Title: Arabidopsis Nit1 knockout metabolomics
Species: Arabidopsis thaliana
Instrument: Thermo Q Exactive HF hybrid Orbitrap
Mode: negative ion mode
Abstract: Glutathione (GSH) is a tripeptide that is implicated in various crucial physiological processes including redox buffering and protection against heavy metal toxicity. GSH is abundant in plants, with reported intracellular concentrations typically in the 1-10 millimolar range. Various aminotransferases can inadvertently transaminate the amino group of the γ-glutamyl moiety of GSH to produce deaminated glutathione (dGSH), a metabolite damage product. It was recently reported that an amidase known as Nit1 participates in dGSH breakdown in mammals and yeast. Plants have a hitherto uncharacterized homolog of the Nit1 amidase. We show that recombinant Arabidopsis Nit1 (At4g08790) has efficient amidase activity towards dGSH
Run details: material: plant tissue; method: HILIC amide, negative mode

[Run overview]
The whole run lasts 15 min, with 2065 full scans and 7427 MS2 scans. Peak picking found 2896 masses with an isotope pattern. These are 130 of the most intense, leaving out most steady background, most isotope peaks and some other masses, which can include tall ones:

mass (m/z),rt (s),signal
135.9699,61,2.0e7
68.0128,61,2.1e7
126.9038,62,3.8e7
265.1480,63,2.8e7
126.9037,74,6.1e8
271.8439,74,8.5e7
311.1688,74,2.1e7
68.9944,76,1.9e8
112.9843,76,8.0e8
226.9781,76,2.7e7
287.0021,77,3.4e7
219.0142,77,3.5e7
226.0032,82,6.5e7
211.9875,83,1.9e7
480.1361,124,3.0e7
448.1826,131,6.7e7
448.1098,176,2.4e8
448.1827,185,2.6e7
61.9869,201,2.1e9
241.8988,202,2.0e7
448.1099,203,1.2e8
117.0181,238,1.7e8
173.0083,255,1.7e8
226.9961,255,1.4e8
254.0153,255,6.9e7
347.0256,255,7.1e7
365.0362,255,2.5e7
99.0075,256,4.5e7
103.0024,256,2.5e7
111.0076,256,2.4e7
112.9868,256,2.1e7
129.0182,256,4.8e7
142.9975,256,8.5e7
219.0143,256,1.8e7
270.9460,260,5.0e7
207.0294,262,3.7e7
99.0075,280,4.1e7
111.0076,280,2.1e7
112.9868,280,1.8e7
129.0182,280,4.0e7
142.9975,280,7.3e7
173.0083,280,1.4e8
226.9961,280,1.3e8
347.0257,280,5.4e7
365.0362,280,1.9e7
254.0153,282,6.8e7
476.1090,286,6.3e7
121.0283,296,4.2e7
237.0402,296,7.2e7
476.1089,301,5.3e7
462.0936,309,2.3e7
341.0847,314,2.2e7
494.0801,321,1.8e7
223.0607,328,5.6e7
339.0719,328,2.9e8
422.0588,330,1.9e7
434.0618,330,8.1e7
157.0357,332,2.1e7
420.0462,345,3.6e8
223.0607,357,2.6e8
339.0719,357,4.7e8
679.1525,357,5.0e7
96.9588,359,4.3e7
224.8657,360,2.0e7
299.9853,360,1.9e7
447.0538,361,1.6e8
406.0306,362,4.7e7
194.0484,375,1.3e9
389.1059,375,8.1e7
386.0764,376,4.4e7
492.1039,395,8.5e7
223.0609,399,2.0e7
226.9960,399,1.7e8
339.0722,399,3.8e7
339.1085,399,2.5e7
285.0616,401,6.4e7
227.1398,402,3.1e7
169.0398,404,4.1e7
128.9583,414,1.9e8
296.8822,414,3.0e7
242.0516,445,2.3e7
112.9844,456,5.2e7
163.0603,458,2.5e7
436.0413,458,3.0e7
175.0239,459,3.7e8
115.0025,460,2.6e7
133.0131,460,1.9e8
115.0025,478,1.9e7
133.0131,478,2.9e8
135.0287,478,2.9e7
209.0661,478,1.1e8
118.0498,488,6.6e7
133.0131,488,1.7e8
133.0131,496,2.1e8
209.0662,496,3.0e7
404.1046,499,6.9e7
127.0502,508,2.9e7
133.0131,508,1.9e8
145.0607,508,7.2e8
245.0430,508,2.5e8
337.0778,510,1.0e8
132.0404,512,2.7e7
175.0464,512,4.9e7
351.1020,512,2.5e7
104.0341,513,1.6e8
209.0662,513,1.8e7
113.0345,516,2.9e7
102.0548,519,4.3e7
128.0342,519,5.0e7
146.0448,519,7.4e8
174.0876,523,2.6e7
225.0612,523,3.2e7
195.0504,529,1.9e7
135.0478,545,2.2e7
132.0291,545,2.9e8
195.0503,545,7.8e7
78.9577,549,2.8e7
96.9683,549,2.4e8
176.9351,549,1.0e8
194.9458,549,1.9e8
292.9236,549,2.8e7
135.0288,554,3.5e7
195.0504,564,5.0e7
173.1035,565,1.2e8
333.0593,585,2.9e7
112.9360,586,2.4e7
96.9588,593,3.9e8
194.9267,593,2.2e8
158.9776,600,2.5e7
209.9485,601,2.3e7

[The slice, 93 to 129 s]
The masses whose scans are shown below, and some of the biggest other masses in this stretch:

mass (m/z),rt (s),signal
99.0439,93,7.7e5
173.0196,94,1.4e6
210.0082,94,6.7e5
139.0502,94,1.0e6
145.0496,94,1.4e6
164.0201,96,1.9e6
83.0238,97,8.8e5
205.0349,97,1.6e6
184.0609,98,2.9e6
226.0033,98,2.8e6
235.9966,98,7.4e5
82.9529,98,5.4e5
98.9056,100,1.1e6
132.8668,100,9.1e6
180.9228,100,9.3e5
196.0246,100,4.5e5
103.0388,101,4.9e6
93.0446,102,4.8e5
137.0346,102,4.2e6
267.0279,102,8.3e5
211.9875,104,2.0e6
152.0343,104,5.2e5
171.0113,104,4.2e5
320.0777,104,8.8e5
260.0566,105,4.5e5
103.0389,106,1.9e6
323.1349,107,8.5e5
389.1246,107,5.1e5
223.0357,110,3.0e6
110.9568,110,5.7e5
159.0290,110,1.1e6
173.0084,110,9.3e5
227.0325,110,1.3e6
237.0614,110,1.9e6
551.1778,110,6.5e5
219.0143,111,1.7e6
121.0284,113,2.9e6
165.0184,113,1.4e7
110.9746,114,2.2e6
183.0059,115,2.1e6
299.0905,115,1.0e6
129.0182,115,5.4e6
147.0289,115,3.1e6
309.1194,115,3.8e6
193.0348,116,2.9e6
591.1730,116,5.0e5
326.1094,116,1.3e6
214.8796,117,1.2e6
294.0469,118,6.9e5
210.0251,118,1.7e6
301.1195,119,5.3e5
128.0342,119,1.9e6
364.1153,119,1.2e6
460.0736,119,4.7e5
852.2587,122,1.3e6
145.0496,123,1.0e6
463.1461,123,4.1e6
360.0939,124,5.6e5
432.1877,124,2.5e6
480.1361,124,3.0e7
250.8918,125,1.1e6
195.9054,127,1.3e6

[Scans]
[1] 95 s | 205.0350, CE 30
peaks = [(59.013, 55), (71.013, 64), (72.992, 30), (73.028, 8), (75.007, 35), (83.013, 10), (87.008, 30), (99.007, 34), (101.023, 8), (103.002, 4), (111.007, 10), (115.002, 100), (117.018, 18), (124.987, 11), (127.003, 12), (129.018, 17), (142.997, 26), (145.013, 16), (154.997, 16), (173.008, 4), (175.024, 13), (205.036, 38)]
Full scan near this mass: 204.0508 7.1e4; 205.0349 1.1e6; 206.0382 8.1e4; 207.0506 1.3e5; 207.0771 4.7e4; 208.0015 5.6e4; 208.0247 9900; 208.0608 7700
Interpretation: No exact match. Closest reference: ascorbic acid, OCC(O)c1oc(O)c(O)c1O ([M-H]- 175.0248), shifted by +30.0106 (+CH2O). So [M-H]- of C7H10O7. The link is tentative.
Peaks: 205.036: C7H9O7- (precursor); 175.024: C6H7O6-; 173.008: C6H5O6-; 145.013: C5H5O5-; 142.997: C5H3O5-; 129.018: C5H5O4-; 127.003: C5H3O4-; 117.018: C4H5O4-; 115.002: C4H3O4-; 103.002: C3H3O4-; 101.023: C4H5O3-; 99.007: C4H3O3-; 87.008: C3H3O3-; 83.013: C4H3O2-; 73.028: C3H5O2-; 72.992: C2HO3-; 71.013: C3H3O2-; 59.013: C2H3O2-

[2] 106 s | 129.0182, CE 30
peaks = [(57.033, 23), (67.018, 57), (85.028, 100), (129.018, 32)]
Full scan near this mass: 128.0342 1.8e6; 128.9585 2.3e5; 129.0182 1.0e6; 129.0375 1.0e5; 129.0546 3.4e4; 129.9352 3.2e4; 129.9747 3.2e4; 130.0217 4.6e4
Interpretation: Composition C5H5O4-; not identified further. (p = 1.00).
Peaks: 129.018: C5H5O4- (precursor); 85.028: C4H5O2-; 67.018: C4H3O-; 57.033: C3H5O-

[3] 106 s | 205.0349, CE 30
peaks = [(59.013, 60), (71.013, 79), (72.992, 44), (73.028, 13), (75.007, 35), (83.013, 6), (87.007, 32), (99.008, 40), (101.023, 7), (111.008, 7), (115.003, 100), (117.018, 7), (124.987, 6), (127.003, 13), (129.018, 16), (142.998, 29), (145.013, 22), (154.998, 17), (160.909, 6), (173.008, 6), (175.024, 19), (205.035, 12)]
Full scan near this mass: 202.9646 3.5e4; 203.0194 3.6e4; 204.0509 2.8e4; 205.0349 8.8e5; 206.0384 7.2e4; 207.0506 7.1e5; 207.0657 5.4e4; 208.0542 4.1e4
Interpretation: Composition C7H9O7-; not identified further. (p = 1.00).
Peaks: 205.035: C7H9O7- (precursor); 175.024: C6H7O6-; 173.008: C6H5O6-; 145.013: C5H5O5-; 142.998: C5H3O5-; 129.018: C5H5O4-; 127.003: C5H3O4-; 117.018: C4H5O4-; 115.003: C4H3O4-; 111.008: C5H3O3-; 101.023: C4H5O3-; 99.008: C4H3O3-; 87.007: C3H3O3-; 83.013: C4H3O2-; 75.007: C2H3O3-; 73.028: C3H5O2-; 72.992: C2HO3-; 71.013: C3H3O2-; 59.013: C2H3O2-

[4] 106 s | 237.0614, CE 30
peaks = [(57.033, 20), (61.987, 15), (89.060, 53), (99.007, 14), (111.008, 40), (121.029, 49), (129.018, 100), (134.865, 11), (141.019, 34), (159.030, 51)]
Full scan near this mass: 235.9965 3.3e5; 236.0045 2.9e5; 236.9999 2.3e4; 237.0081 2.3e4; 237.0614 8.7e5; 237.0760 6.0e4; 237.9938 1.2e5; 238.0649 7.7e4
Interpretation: Composition C8H13O8-; not identified further. (p = 0.98).
Peaks: 159.030: C6H7O5-; 141.019: C6H5O4-; 129.018: C5H5O4-; 121.029: C7H5O2-; 111.008: C5H3O3-; 99.007: C4H3O3-; 89.060: C4H9O2-; 57.033: C3H5O-

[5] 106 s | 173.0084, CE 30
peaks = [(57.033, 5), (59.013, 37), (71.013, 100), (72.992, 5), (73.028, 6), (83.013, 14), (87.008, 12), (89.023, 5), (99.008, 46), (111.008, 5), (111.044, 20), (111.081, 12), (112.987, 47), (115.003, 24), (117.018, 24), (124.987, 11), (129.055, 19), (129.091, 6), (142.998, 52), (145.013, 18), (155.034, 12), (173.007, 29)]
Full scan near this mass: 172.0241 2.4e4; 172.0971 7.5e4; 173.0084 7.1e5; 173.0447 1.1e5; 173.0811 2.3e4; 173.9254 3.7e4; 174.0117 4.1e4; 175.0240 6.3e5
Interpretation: C6H6O6, [M-H]-: Dehydroascorbic acid or an isomer (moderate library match). O=C1OC(C(O)CO)C(=O)C1=O.
Peaks: 173.007: C6H5O6- (precursor); 142.998: C5H3O5-; 115.003: C4H3O4-; 112.987: C4HO4-; 111.008: C5H3O3-; 99.008: C4H3O3-; 87.008: C3H3O3-; 83.013: C4H3O2-; 73.028: C3H5O2-; 72.992: C2HO3-; 71.013: C3H3O2-; 59.013: C2H3O2-; 57.033: C3H5O-

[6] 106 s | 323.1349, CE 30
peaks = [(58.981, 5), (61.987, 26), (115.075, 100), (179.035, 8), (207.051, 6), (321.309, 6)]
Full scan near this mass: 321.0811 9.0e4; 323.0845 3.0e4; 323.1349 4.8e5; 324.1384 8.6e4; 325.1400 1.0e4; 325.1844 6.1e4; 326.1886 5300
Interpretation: Composition C13H23O9-; not identified further. (p = 0.96).
Peaks: 115.075: C6H11O2-

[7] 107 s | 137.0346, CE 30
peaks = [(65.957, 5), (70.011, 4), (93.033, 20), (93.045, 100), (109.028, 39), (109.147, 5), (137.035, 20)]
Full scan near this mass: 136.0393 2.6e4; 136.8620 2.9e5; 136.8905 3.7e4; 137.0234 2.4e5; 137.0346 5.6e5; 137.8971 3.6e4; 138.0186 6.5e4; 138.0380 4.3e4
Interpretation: Ion C6H5N2O2-, likely [M-H]- of C6H6N2O2; structure open. (p = 0.91).
Peaks: 137.035: C6H5N2O2- (precursor); 93.045: C5H5N2-
Structure candidates for C6H6N2O2 [M-H]-, most likely first: 6-aminonicotinic acid, Nc1ccc(C(=O)O)cn1 0.13; 2-aminonicotinic acid, Nc1ncccc1C(=O)O 0.05; 5-methylidene-4H-pyridazine-6-carboxylic acid, C=C1CC=NN=C1C(=O)O 0.04; Urocanic acid, O=C(O)C=Cc1cnc[nH]1 0.04; 4-aminonicotinic acid, Nc1ccncc1C(=O)O 0.03; not listed 0.71

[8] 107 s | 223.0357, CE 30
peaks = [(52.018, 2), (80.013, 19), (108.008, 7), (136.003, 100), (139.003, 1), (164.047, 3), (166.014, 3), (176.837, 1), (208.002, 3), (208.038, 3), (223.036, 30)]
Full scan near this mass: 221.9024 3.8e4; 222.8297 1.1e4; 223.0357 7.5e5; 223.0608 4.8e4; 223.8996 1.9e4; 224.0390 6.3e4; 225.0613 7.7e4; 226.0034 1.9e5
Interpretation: Ion formula probably C9H7N2O5-. (p = 0.55).
Peaks: 223.036: C9H7N2O5- (precursor); 80.013: C4H2NO-

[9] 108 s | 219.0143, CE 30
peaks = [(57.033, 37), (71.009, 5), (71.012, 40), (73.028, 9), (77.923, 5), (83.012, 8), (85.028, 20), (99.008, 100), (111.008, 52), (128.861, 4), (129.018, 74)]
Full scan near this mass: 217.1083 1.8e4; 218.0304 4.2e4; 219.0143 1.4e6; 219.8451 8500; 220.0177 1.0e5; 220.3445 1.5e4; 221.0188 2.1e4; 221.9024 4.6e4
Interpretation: Composition C7H7O8-; not identified further. (p = 0.99).
Peaks: 129.018: C5H5O4-; 111.008: C5H3O3-; 99.008: C4H3O3-; 85.028: C4H5O2-; 83.012: C4H3O2-; 73.028: C3H5O2-; 71.012: C3H3O2-; 57.033: C3H5O-

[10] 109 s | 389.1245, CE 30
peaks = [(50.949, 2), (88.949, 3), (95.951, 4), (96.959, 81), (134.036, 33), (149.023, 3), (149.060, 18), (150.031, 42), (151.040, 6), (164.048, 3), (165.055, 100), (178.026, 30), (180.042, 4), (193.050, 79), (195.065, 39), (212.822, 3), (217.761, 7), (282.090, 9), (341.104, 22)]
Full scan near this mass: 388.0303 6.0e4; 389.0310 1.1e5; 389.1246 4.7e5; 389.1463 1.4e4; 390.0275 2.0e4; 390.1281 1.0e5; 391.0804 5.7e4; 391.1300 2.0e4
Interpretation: Composition C20H21O8-; not identified further. (p = 0.96).
Peaks: 195.065: C10H11O4-; 193.050: C10H9O4-; 178.026: C9H6O4-•; 165.055: C9H9O3-; 150.031: C8H6O3-•; 149.060: C9H9O2-; 134.036: C8H6O2-•

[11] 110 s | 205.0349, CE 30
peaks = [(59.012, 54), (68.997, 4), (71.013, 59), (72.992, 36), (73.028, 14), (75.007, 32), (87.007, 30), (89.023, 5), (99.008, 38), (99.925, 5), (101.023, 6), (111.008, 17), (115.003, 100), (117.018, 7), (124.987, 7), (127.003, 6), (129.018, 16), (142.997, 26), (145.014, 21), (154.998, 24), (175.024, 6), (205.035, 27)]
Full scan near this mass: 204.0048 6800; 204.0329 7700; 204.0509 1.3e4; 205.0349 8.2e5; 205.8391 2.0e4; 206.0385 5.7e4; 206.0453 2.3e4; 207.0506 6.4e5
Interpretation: Composition C7H9O7-; not identified further. (p = 1.00).
Peaks: 205.035: C7H9O7- (precursor); 175.024: C6H7O6-; 145.014: C5H5O5-; 142.997: C5H3O5-; 129.018: C5H5O4-; 127.003: C5H3O4-; 117.018: C4H5O4-; 115.003: C4H3O4-; 111.008: C5H3O3-; 101.023: C4H5O3-; 99.008: C4H3O3-; 89.023: C3H5O3-; 87.007: C3H3O3-; 75.007: C2H3O3-; 73.028: C3H5O2-; 72.992: C2HO3-; 71.013: C3H3O2-; 68.997: C3HO2-; 59.012: C2H3O2-

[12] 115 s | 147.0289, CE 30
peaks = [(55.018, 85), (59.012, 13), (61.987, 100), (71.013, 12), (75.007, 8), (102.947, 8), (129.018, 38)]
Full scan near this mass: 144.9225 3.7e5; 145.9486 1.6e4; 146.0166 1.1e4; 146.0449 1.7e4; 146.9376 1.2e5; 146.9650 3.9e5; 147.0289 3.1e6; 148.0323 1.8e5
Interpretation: Ion formula probably C5H7O5-. (p = 0.85).
Peaks: 129.018: C5H5O4-; 75.007: C2H3O3-; 71.013: C3H3O2-; 59.012: C2H3O2-; 55.018: C3H3O-

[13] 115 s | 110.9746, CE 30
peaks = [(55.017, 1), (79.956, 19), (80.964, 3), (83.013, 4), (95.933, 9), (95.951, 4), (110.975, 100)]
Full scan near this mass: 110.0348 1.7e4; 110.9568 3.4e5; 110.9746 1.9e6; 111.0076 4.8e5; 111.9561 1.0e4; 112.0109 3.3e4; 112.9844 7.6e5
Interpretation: Reads as inorganic or metal-containing ion. (p = 0.80)

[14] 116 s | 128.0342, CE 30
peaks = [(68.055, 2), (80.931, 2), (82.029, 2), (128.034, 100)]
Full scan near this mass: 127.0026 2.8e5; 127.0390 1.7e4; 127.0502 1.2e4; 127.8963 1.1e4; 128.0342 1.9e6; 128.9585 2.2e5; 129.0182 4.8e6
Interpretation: Composition C5H6NO3-; not identified further. This scan alone may not settle the call.

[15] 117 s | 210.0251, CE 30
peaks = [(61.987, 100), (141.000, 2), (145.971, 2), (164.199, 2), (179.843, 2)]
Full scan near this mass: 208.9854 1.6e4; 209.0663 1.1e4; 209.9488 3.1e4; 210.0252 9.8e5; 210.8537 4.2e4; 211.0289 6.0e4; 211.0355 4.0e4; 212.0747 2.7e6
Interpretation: Formula candidates: C5H8NO8- 0.78. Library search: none.

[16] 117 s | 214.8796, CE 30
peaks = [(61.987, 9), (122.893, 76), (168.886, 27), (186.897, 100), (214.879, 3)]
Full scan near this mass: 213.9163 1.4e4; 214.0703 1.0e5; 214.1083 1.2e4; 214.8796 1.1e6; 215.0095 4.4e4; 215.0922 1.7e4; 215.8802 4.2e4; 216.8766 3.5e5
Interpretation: Reads as inorganic or metal-containing ion. (p = 0.80)

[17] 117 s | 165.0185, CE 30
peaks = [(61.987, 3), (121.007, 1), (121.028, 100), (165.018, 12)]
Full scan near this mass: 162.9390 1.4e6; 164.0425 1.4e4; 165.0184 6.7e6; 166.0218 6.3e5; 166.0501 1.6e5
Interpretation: Ion formula probably C8H5O4-. (p = 0.50).
Peaks: 165.018: C8H5O4- (precursor); 121.028: C7H5O2-

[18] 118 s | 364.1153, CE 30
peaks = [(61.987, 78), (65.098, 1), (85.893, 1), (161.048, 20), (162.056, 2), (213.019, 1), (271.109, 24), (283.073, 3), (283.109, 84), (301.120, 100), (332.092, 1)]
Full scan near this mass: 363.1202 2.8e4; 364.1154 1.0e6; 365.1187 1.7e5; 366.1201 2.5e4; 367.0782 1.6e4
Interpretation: Formula candidates: C14H23NO8P- 0.50. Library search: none.

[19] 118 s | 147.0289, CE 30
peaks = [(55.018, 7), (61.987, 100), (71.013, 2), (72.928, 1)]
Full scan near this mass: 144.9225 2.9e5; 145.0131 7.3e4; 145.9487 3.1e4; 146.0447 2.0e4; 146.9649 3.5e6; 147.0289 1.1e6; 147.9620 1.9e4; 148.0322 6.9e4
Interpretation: Ion formula probably C5H7O5-. This scan alone may not settle the call. Some main peaks are unassigned, so the spectrum may be mixed. The spectrum may be mixed.

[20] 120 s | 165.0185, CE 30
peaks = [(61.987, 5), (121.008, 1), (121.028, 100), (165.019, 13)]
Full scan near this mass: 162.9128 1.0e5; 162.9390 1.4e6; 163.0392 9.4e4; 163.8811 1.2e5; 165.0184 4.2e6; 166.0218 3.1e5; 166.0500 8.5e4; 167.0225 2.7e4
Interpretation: Ion formula probably C8H5O4-. (p = 0.50).
Peaks: 165.019: C8H5O4- (precursor); 121.028: C7H5O2-

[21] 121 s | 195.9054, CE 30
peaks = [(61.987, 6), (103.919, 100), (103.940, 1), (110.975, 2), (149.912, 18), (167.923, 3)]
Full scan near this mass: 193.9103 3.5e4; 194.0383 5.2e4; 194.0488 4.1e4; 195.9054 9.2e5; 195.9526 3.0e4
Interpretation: Reads as inorganic or metal-containing ion. (p = 0.80)

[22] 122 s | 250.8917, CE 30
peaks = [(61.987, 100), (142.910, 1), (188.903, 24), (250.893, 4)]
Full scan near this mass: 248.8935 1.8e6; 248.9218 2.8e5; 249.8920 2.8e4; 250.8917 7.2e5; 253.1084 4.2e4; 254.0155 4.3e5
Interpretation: Reads as inorganic or metal-containing ion. (p = 0.80)

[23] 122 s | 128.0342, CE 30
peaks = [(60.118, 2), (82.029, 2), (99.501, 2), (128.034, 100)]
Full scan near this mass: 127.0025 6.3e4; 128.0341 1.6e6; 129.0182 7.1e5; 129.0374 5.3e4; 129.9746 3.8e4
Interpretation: Composition C5H6NO3-; not identified further. This scan alone may not settle the call.

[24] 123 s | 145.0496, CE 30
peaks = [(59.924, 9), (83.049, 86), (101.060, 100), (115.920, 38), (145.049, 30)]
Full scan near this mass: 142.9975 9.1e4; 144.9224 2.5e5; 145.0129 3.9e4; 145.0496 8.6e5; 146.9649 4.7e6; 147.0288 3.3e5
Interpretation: Composition C6H9O4-; not identified further. (p = 1.00).
Peaks: 145.049: C6H9O4- (precursor); 101.060: C5H9O2-; 83.049: C5H7O-

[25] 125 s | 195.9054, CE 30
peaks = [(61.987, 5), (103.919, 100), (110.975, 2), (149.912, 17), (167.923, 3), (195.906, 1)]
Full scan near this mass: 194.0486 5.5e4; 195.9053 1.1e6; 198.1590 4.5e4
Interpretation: Reads as inorganic or metal-containing ion. (p = 0.80)

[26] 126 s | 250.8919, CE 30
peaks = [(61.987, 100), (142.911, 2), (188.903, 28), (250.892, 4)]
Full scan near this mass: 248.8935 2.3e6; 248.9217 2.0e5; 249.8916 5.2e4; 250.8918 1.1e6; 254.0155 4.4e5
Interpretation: Reads as inorganic or metal-containing ion. (p = 0.80)

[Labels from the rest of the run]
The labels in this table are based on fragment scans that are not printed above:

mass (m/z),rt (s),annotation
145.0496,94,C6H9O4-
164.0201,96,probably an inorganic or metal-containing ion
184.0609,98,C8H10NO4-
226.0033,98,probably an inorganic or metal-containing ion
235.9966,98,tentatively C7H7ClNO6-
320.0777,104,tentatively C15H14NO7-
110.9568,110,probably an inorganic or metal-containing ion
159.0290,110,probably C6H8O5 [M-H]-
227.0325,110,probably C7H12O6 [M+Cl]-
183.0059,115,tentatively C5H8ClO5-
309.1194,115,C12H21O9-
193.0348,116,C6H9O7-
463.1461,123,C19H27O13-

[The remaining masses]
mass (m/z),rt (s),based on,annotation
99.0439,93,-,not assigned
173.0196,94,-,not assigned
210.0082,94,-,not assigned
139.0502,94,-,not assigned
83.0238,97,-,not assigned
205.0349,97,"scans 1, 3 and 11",probably C7H10O7 [M-H]-
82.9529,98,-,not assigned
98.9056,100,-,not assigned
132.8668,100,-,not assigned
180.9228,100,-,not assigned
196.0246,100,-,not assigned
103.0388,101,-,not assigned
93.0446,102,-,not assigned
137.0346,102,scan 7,probably C6H6N2O2 [M-H]-
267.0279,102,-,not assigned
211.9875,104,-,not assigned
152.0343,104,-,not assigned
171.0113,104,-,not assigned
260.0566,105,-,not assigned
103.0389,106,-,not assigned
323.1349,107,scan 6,C13H23O9-
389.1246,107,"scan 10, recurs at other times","C20H21O8- (perhaps background, or a peak's tail)"
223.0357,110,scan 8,tentatively C9H7N2O5-
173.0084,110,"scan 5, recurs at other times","tentatively Dehydroascorbic acid or an isomer, C6H6O6 [M-H]- (perhaps background, or a peak's tail)"
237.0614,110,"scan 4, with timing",probably [M+HCOO]- of the molecule that gives 227.0325 (C7H12O6)
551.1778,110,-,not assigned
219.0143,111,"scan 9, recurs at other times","C7H7O8- (perhaps background, or a peak's tail)"
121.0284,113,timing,probably an in-source fragment of the molecule that gives 165.0184 (tentatively C8H5O4-)
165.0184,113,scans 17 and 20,tentatively C8H5O4-
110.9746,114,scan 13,probably an inorganic or metal-containing ion
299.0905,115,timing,probably [M+Cl]- of the molecule that gives 309.1194 (C11H20O7)
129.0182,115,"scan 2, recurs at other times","C5H5O4- (perhaps background, or a peak's tail)"
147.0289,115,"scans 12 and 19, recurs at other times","tentatively C5H7O5- (perhaps background, or a peak's tail)"
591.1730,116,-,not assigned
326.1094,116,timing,probably [M+NO3]- of the molecule that gives 309.1194 (C11H20O7)
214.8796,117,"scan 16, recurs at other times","probably an inorganic or metal-containing ion (perhaps background, or a peak's tail)"
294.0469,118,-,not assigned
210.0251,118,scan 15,not assigned
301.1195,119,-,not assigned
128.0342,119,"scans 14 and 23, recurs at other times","probably C5H6NO3- (perhaps background, or a peak's tail)"
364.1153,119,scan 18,not assigned
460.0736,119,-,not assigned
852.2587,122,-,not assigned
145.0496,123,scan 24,C6H9O4-
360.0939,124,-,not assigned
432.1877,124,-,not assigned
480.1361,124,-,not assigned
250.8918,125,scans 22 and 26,probably an inorganic or metal-containing ion
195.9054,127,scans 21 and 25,probably an inorganic or metal-containing ion

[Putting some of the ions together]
- At 110 s, 2 masses probably come from one molecule, C7H12O6: 227.0325 [M+Cl]- and 237.0614 [M+HCOO]-.
- At 115 s, 3 masses probably come from one molecule, C11H20O7: 309.1194 [M+HCOO]-, 299.0905 [M+Cl]- and 326.1094 [M+NO3]-.